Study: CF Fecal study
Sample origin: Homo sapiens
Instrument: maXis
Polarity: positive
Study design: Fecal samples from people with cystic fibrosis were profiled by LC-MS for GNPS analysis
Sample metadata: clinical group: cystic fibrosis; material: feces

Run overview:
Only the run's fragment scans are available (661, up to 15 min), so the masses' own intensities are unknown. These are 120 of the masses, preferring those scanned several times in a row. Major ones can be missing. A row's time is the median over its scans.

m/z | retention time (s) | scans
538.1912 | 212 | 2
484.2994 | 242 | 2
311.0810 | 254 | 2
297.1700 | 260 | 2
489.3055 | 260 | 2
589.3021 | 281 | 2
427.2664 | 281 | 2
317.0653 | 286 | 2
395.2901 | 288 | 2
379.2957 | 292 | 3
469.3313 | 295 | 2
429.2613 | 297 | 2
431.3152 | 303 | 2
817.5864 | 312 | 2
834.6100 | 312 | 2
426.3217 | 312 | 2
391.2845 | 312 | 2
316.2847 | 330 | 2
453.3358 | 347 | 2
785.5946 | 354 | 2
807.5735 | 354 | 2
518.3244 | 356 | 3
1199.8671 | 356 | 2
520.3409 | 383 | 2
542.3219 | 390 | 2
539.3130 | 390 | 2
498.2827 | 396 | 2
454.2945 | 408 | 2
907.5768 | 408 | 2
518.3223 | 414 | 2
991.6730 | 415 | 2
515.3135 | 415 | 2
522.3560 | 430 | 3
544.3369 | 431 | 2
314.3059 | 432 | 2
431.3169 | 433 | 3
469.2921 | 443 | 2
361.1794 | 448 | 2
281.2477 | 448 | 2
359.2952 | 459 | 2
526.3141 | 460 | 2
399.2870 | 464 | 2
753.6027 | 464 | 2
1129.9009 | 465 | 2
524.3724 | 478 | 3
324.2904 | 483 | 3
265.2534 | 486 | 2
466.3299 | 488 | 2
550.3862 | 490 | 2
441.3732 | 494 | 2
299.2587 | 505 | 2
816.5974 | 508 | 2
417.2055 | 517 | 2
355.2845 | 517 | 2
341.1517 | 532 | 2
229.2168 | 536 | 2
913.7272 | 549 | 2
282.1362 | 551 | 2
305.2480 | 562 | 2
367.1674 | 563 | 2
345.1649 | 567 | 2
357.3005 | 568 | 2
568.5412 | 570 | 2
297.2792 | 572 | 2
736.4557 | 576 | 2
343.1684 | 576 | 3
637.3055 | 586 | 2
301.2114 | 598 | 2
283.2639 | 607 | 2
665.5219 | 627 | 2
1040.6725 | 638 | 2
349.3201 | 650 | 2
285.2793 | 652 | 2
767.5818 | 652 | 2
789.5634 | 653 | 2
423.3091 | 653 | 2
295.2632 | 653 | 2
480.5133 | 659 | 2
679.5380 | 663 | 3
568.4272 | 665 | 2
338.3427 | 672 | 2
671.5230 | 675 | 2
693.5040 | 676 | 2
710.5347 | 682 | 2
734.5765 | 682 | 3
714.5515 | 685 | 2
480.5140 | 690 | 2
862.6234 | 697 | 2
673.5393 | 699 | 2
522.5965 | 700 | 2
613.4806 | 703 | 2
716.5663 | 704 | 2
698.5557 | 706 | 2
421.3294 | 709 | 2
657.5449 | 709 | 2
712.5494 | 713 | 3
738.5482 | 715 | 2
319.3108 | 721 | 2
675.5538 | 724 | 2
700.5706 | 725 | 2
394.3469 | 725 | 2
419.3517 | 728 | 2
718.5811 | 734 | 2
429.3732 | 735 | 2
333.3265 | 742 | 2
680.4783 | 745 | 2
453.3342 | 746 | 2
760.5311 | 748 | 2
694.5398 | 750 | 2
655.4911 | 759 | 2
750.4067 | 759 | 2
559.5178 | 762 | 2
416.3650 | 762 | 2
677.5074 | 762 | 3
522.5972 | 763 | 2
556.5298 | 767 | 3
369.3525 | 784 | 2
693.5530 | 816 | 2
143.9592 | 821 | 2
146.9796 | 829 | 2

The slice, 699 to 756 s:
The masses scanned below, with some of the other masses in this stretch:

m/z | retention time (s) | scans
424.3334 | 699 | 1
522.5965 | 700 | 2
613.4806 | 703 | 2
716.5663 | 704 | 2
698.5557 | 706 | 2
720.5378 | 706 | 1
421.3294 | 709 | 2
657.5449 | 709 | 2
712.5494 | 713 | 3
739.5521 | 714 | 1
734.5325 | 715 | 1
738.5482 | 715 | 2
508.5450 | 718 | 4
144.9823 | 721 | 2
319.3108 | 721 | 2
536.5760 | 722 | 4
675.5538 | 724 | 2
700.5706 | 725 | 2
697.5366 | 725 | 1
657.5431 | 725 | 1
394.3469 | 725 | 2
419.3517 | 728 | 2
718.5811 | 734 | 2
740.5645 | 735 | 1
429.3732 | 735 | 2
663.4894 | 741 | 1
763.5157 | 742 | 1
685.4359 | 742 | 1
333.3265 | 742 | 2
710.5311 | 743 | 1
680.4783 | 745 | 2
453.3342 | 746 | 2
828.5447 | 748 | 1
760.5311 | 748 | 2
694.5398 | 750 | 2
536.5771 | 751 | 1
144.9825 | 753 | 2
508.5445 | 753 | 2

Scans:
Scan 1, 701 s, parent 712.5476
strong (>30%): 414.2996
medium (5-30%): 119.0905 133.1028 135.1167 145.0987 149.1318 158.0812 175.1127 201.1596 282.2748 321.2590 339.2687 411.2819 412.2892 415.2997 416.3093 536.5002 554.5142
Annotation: Best ion formula, uncertain: C42H75NNaO6+. Another ion of the same compound would help confirm this.
Peak assignments: m/z 554.5142 C34H68NO4+ (loss of C8H7NaO2) | m/z 536.5002 C32H67NNaO3+ (loss of C10H8O3) | m/z 339.2687 C24H35O+ | m/z 321.2590 C24H33+ | m/z 175.1127 C12H15O+ | m/z 158.0812 C7H12NO3+ | m/z 149.1318 C11H17+ | m/z 135.1167 C10H15+

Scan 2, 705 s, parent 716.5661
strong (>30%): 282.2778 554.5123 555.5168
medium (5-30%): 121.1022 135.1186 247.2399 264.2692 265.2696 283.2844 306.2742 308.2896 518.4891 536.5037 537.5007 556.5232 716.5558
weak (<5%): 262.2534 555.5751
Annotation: Lipid HexCer 34:0;O4 (C40H79NO10, [M+H-H2O]+); chains and positions are not fixed.
Peak assignments: m/z 554.5123 C34H68NO4+ (loss of C6H10O5) | m/z 537.5007 C38H65O+ | m/z 536.5037 C34H66NO3+ (loss of C6H12O6) | m/z 282.2778 C18H36NO+ | m/z 264.2692 C18H34N+ | m/z 262.2534 C18H32N+

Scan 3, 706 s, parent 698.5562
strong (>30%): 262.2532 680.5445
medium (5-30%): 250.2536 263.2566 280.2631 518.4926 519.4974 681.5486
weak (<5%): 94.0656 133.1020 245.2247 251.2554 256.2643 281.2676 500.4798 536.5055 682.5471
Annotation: Ion C40H76NO8+, likely [M+H]+ of C40H75NO8; structure open. Likely class: Sphingolipids.
Peak assignments: m/z 680.5445 C40H74NO7+ (loss of H2O) | m/z 518.4926 C34H64NO2+ (loss of C6H12O6) | m/z 280.2631 C18H34NO+ | m/z 262.2532 C18H32N+ | m/z 256.2643 C16H34NO+ | m/z 250.2536 C17H32N+

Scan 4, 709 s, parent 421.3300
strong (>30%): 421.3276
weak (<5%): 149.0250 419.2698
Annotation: Composition C24H46NaO4+; not identified further. Another ion of the same compound would help confirm this.

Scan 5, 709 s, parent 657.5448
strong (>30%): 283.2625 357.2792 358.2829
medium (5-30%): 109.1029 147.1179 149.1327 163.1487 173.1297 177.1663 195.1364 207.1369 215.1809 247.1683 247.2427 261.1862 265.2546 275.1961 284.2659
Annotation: Best ion formula, uncertain: C42H73O5+. Another ion of the same compound would help confirm this.
Peak assignments: m/z 357.2792 C24H37O2+ | m/z 283.2625 C18H35O2+ | m/z 261.1862 C17H25O2+ | m/z 247.2427 C18H31+ | m/z 247.1683 C16H23O2+ | m/z 207.1369 C13H19O2+ | m/z 163.1487 C12H19+ | m/z 149.1327 C11H17+

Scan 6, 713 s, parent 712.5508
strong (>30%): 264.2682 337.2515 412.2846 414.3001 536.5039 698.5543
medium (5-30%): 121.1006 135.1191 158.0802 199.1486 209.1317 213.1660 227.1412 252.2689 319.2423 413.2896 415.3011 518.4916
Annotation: Best ion formula, uncertain: C44H74NO6+.
Chance of each structure for C44H73NO6 [M+H]+: CCCCCC=CCC=CCCCCCCCC(=O)OC1CCC2(C)C(CCC3C2CC(O)C2(C)C(C(C)CCC(=O)NCC(=O)O)CCC32)C1: 40% | none of these: 60%
Peak assignments: m/z 536.5039 C34H66NO3+ (loss of C10H8O3) | m/z 518.4916 C34H64NO2+ (loss of C10H10O4) | m/z 414.3001 C26H40NO3+ | m/z 412.2846 C26H38NO3+ | m/z 337.2515 C24H33O+ | m/z 319.2423 C24H31+ | m/z 264.2682 C18H34N+ | m/z 252.2689 C17H34N+ | m/z 209.1317 C16H17+ | m/z 199.1486 C15H19+ | m/z 158.0802 C7H12NO3+ | m/z 121.1006 C9H13+

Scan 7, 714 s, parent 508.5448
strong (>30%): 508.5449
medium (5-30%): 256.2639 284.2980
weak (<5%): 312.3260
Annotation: Ion C34H70NO+, likely [M+H]+ of C34H69NO; structure open.
Chance of each structure for C34H69NO [M+H]+: N-octadecylhexadecanamide, CCCCCCCCCCCCCCCCCCNC(=O)CCCCCCCCCCCCCCC: 33% | N-hexadecyloctadecanamide, CCCCCCCCCCCCCCCCCC(=O)NCCCCCCCCCCCCCCCC: 23% | 3,7,11,15-tetramethyl-N-tetradecylhexadecanamide, CCCCCCCCCCCCCCNC(=O)CC(C)CCCC(C)CCCC(C)CCCC(C)C: 6% | none of these: 38%
Peak assignments: m/z 508.5449 C34H70NO+ (precursor) | m/z 312.3260 C20H42NO+ (loss of C14H28) | m/z 256.2639 C16H34NO+

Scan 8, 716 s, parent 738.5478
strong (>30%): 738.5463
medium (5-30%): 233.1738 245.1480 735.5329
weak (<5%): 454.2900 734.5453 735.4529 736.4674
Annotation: Best ion formula, uncertain: C40H77NNaO9+. A better scan would help confirm this.

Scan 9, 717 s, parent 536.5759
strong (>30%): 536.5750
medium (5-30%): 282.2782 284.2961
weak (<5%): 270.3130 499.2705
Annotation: Tentatively N-octadecyloctadecanamide, CCCCCCCCCCCCCCCCCCNC(=O)CCCCCCCCCCCCCCCCC or a related isomer (C36H73NO, [M+H]+). Likely class: Fatty Acyls.
Peak assignments: m/z 536.5750 C36H74NO+ (precursor) | m/z 284.2961 C18H38NO+ | m/z 282.2782 C18H36NO+

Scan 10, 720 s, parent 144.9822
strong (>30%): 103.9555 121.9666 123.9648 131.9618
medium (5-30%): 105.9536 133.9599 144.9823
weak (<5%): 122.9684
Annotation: Reads as inorganic or metal-containing ion.

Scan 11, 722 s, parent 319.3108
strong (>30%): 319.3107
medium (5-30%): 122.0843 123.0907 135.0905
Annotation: [M]+ of C21H39N2; probably N,N-dimethyl-1-tetradecylpyridin-1-ium-4-amine, CCCCCCCCCCCCCC[n+]1ccc(N(C)C)cc1 or a near isomer.
Peak assignments: m/z 319.3107 C21H39N2+ (precursor) | m/z 123.0907 C7H11N2+ (loss of C14H28) | m/z 122.0843 C7H10N2+•

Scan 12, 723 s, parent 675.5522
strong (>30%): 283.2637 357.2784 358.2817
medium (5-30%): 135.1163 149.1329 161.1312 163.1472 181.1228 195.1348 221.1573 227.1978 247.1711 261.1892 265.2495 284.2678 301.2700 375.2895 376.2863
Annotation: Fragments with one fitting formula: 163.1472 C12H19+, 149.1329 C11H17+, 135.1163 C10H15+.

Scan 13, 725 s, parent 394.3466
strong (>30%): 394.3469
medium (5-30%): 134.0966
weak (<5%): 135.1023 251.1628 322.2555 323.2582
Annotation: Tentatively DODPA, CC(C)(C)CC(C)(C)c1ccc(Nc2ccc(C(C)(C)CC(C)(C)C)cc2)cc1 (C28H43N, [M+H]+). A better scan would help confirm this.
Chance of each structure for C28H43N [M+H]+: DODPA, CC(C)(C)CC(C)(C)c1ccc(Nc2ccc(C(C)(C)CC(C)(C)C)cc2)cc1: 64% | none of these: 36%
Peak assignments: m/z 394.3469 C28H44N+ (precursor) | m/z 134.0966 C9H12N+

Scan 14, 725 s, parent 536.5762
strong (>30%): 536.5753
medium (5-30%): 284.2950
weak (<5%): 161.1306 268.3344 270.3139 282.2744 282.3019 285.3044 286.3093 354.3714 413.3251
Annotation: Best ion formula, uncertain: C36H74NO+. A better scan would help confirm this.
Chance of each structure for C36H73NO [M+H]+: N-octadecyloctadecanamide, CCCCCCCCCCCCCCCCCCNC(=O)CCCCCCCCCCCCCCCCC: 16% | 16-methyl-N-(16-methylheptadecyl)heptadecanamide, CC(C)CCCCCCCCCCCCCCCNC(=O)CCCCCCCCCCCCCCC(C)C: 4% | none of these: 80%
Peak assignments: m/z 536.5753 C36H74NO+ (precursor) | m/z 354.3714 C23H48NO+ (loss of C13H26) | m/z 286.3093 C18H40NO+ | m/z 284.2950 C18H38NO+ | m/z 270.3139 C18H40N+

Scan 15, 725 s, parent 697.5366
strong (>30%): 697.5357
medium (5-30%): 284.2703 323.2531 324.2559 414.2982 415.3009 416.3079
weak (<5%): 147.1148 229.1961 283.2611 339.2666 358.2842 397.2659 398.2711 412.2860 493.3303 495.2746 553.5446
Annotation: Best ion formula, uncertain: C42H74NaO6+. A better scan would help confirm this.

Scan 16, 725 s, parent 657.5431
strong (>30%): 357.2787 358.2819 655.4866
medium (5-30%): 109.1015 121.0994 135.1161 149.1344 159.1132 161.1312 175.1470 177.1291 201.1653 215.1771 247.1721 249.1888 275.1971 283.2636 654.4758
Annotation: Best ion formula, uncertain: C42H73O5+. Another ion of the same compound would help confirm this.

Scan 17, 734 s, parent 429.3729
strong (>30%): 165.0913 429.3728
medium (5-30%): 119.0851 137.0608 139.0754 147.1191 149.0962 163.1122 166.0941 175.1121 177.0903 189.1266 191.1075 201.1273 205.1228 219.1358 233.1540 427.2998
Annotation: Composition C29H49O2+; not identified further. Likely class: Prenol lipids. A better scan would help confirm this.
Peak assignments: m/z 429.3728 C29H49O2+ (precursor) | m/z 233.1540 C15H21O2+ (loss of C14H28) | m/z 205.1228 C13H17O2+ | m/z 201.1273 C14H17O+ | m/z 191.1075 C12H15O2+ | m/z 189.1266 C13H17O+ | m/z 177.0903 C11H13O2+ | m/z 175.1121 C12H15O+ | m/z 165.0913 C10H13O2+ | m/z 163.1122 C11H15O+ | m/z 149.0962 C10H13O+ | m/z 139.0754 C8H11O2+ | m/z 119.0851 C9H11+

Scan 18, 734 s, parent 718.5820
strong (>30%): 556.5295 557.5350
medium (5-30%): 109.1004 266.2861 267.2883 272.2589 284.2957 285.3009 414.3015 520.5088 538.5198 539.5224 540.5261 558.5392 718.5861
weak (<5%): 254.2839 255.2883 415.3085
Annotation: A weak lead: HexCer 34:0;O3, C40H79NO9, [M+H]+.
Peak assignments: m/z 718.5861 C40H80NO9+ (precursor) | m/z 556.5295 C34H70NO4+ (loss of C6H10O5) | m/z 538.5198 C34H68NO3+ (loss of C6H12O6) | m/z 520.5088 C34H66NO2+ (loss of C6H14O7) | m/z 284.2957 C18H38NO+ | m/z 272.2589 C16H34NO2+ | m/z 254.2839 C17H36N+ | m/z 109.1004 C8H13+

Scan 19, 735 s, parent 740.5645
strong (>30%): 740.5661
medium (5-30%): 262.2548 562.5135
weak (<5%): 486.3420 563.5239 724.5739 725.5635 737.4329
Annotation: Comes out with scan 18, and the two masses fit one molecule, C40H79NO9, as [M+H]+ there and [M+Na]+ here. Going by this scan only: Best ion formula, uncertain: C42H78NO9+. A better scan would help confirm this.

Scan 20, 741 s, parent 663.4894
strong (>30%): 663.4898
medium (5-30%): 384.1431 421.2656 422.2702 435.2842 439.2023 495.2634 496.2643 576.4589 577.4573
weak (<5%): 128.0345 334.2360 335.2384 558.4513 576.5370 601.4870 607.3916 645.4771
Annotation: Composition C36H68N2NaO7+; not identified further. A better scan would help confirm this.

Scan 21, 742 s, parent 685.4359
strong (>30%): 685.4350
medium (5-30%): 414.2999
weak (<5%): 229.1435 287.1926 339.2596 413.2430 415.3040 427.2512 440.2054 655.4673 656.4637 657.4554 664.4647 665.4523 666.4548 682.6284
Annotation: Best ion formula, uncertain: C42H63NaO4P+. Another ion of the same compound would help confirm this.

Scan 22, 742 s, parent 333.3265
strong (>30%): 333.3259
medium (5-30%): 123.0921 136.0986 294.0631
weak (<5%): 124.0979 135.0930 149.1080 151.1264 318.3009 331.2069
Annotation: Tentatively N,N-dimethyl-1-pentadecylpyridin-1-ium-4-amine, CCCCCCCCCCCCCCC[n+]1ccc(N(C)C)cc1 or a related isomer (C22H41N2, [M]+). A better scan would help confirm this.
Peak assignments: m/z 333.3259 C22H41N2+ (precursor) | m/z 149.1080 C9H13N2+ (loss of C13H28) | m/z 136.0986 C8H12N2+• | m/z 123.0921 C7H11N2+

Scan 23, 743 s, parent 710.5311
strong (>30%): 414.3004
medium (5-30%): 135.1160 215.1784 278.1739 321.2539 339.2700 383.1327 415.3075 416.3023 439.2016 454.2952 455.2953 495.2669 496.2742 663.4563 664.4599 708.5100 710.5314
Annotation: Best ion formula, uncertain: C42H73NNaO6+. Likely class: Steroids and steroid derivatives. A better scan would help confirm this.
Chance of each structure for C42H73NO6 [M+Na]+: CCCCCCCCCCCCCCCC(=O)OC1CCC2(C)C(CCC3C2CC(O)C2(C)C(C(C)CCC(=O)NCC(=O)O)CCC32)C1: 15% | CCCCCCCCCCCCCCCC(=O)OC1CCC2(C)C(C1)CC(O)C1C2CCC2(C)C(C(C)CCC(=O)NCC(=O)O)CCC12 (in silico): 5% | none of these: 80%
Peak assignments: m/z 710.5314 C42H73NNaO6+ (precursor) | m/z 454.2952 C26H41NNaO4+ | m/z 414.3004 C26H40NO3+ | m/z 339.2700 C24H35O+ | m/z 215.1784 C16H23+ | m/z 135.1160 C10H15+

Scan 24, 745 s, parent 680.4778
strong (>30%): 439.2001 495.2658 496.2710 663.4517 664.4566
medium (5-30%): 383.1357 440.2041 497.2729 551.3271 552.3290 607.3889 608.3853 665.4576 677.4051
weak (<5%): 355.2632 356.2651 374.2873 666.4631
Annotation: [M+NH4]+ of C42H63O4P, probably Tris(2,4-di-tert-butylphenyl)phosphate, CC(C)(C)c1ccc(OP(=O)(Oc2ccc(C(C)(C)C)cc2C(C)(C)C)Oc2ccc(C(C)(C)C)cc2C(C)(C)C)c(C(C)(C)C)c1. Likely class: Organic phosphoric acids and derivatives.
Chance of each structure for C42H63O4P [M+NH4]+: Tris(2,4-di-tert-butylphenyl)phosphate, CC(C)(C)c1ccc(OP(=O)(Oc2ccc(C(C)(C)C)cc2C(C)(C)C)Oc2ccc(C(C)(C)C)cc2C(C)(C)C)c(C(C)(C)C)c1: 78% | none of these: 22%
Peak assignments: m/z 663.4517 C42H64O4P+ (loss of NH3) | m/z 608.3853 C37H55NO4P+ (loss of C5H12) | m/z 607.3889 C38H56O4P+ (loss of C4H11N) | m/z 551.3271 C34H48O4P+ (loss of C8H19N) | m/z 495.2658 C30H40O4P+ (loss of C12H27N)

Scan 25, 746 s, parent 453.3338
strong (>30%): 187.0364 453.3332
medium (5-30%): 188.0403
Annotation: Composition C28H46NaO3+; not identified further. Another ion of the same compound would help confirm this.
Peak assignments: m/z 453.3332 C28H46NaO3+ (precursor) | m/z 187.0364 C9H8NaO3+

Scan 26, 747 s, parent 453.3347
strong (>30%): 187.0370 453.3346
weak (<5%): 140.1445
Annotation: Composition C28H46NaO3+; not identified further. Another ion of the same compound would help confirm this.
Peak assignments: m/z 453.3346 C28H46NaO3+ (precursor) | m/z 187.0370 C9H8NaO3+

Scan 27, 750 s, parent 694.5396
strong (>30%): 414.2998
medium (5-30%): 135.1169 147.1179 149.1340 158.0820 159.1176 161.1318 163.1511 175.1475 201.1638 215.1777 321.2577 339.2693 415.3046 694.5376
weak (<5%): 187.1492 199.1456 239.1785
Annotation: Tentatively CCCCCC=CCC=CCCCCCCCC(=O)OC1CCC2(C)C(CCC3C2CC(O)C2(C)C(C(C)CCC(=O)NCC(=O)O)CCC32)C1 or a related isomer (C44H73NO6, [M+H-H2O]+).
Peak assignments: m/z 694.5376 C44H72NO5+ (precursor) | m/z 414.2998 C26H40NO3+ | m/z 339.2693 C24H35O+ | m/z 321.2577 C24H33+ | m/z 239.1785 C18H23+ | m/z 201.1638 C15H21+ | m/z 187.1492 C14H19+ | m/z 175.1475 C13H19+ | m/z 161.1318 C12H17+ | m/z 159.1176 C12H15+ | m/z 158.0820 C7H12NO3+ | m/z 135.1169 C10H15+

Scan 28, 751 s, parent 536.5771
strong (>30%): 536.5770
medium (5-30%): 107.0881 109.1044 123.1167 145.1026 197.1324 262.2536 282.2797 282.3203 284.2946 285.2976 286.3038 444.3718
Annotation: Best ion formula, uncertain: C36H74NO+.

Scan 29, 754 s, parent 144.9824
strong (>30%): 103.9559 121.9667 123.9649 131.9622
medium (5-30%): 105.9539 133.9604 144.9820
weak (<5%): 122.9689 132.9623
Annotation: Reads as inorganic or metal-containing ion.

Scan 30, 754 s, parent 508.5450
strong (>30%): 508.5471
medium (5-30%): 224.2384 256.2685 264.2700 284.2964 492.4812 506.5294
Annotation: Best ion formula, uncertain: C34H70NO+.

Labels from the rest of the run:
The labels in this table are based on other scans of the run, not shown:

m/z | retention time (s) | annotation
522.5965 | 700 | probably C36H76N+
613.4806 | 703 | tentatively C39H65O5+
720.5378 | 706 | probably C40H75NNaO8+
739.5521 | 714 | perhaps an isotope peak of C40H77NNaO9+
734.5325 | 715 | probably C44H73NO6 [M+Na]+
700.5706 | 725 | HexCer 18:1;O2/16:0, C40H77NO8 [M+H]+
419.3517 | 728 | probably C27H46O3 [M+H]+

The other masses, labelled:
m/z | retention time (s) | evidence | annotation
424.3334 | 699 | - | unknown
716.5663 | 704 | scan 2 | HexCer 34:0;O4, C40H79NO10 [M+H-H2O]+
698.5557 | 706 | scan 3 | probably C40H75NO8 [M+H]+
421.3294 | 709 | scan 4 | probably C24H46NaO4+
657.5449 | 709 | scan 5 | tentatively C42H73O5+
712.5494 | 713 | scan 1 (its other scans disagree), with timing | tentatively C42H75NNaO6+, though it may just be [M+H]+ of the molecule that gives 734.5325 (C44H73NO6)
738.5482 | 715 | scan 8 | tentatively C40H77NNaO9+
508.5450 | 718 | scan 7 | probably C34H69NO [M+H]+
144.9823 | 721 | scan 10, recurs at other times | probably an inorganic or metal-containing ion (perhaps background, or a peak's tail)
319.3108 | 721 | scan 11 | likely N,N-dimethyl-1-tetradecylpyridin-1-ium-4-amine or an isomer, C21H39N2 [M]+, usually a lab contaminant
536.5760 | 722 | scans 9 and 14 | tentatively N-octadecyloctadecanamide or an isomer, C36H73NO [M+H]+, usually a lab contaminant
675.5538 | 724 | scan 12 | unknown
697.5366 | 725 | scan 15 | tentatively C42H74NaO6+
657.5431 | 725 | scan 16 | tentatively C42H73O5+
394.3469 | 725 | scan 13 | tentatively DODPA, C28H43N [M+H]+, usually a lab contaminant
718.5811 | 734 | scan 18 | tentatively HexCer 34:0;O3, C40H79NO9 [M+H]+
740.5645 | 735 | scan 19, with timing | tentatively C42H78NO9+, though it may just be [M+Na]+ of the molecule that gives 718.5811 (tentatively HexCer 34:0;O3)
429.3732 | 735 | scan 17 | probably C29H49O2+
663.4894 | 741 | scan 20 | probably C36H68N2NaO7+
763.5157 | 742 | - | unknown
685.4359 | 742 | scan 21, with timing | probably [M+Na]+ of the molecule that gives 680.4783 (likely Tris(2,4-di-tert-butylphenyl)phosphate), usually a lab contaminant
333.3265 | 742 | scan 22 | tentatively N,N-dimethyl-1-pentadecylpyridin-1-ium-4-amine or an isomer, C22H41N2 [M]+, usually a lab contaminant
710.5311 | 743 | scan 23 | tentatively C42H73NNaO6+
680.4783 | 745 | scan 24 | likely Tris(2,4-di-tert-butylphenyl)phosphate, C42H63O4P [M+NH4]+, usually a lab contaminant
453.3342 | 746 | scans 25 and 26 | probably C28H46NaO3+
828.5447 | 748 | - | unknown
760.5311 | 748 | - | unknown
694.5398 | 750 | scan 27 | tentatively CCCCCC=CCC=CCCCCCCCC(=O)OC1CCC2(C)C(CCC3C2CC(O)C2(C)C(C(C)CCC(=O)NCC(=O)O)CCC32)C1 or an isomer, C44H73NO6 [M+H-H2O]+
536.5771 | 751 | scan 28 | tentatively C36H74NO+
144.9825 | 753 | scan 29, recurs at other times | probably an inorganic or metal-containing ion (perhaps background, or a peak's tail)
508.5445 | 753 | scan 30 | tentatively C34H70NO+

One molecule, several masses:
- At 745 s, 2 masses probably come from one molecule, likely Tris(2,4-di-tert-butylphenyl)phosphate (C42H63O4P), usually a lab contaminant: 680.4783 [M+NH4]+ and 685.4359 [M+Na]+.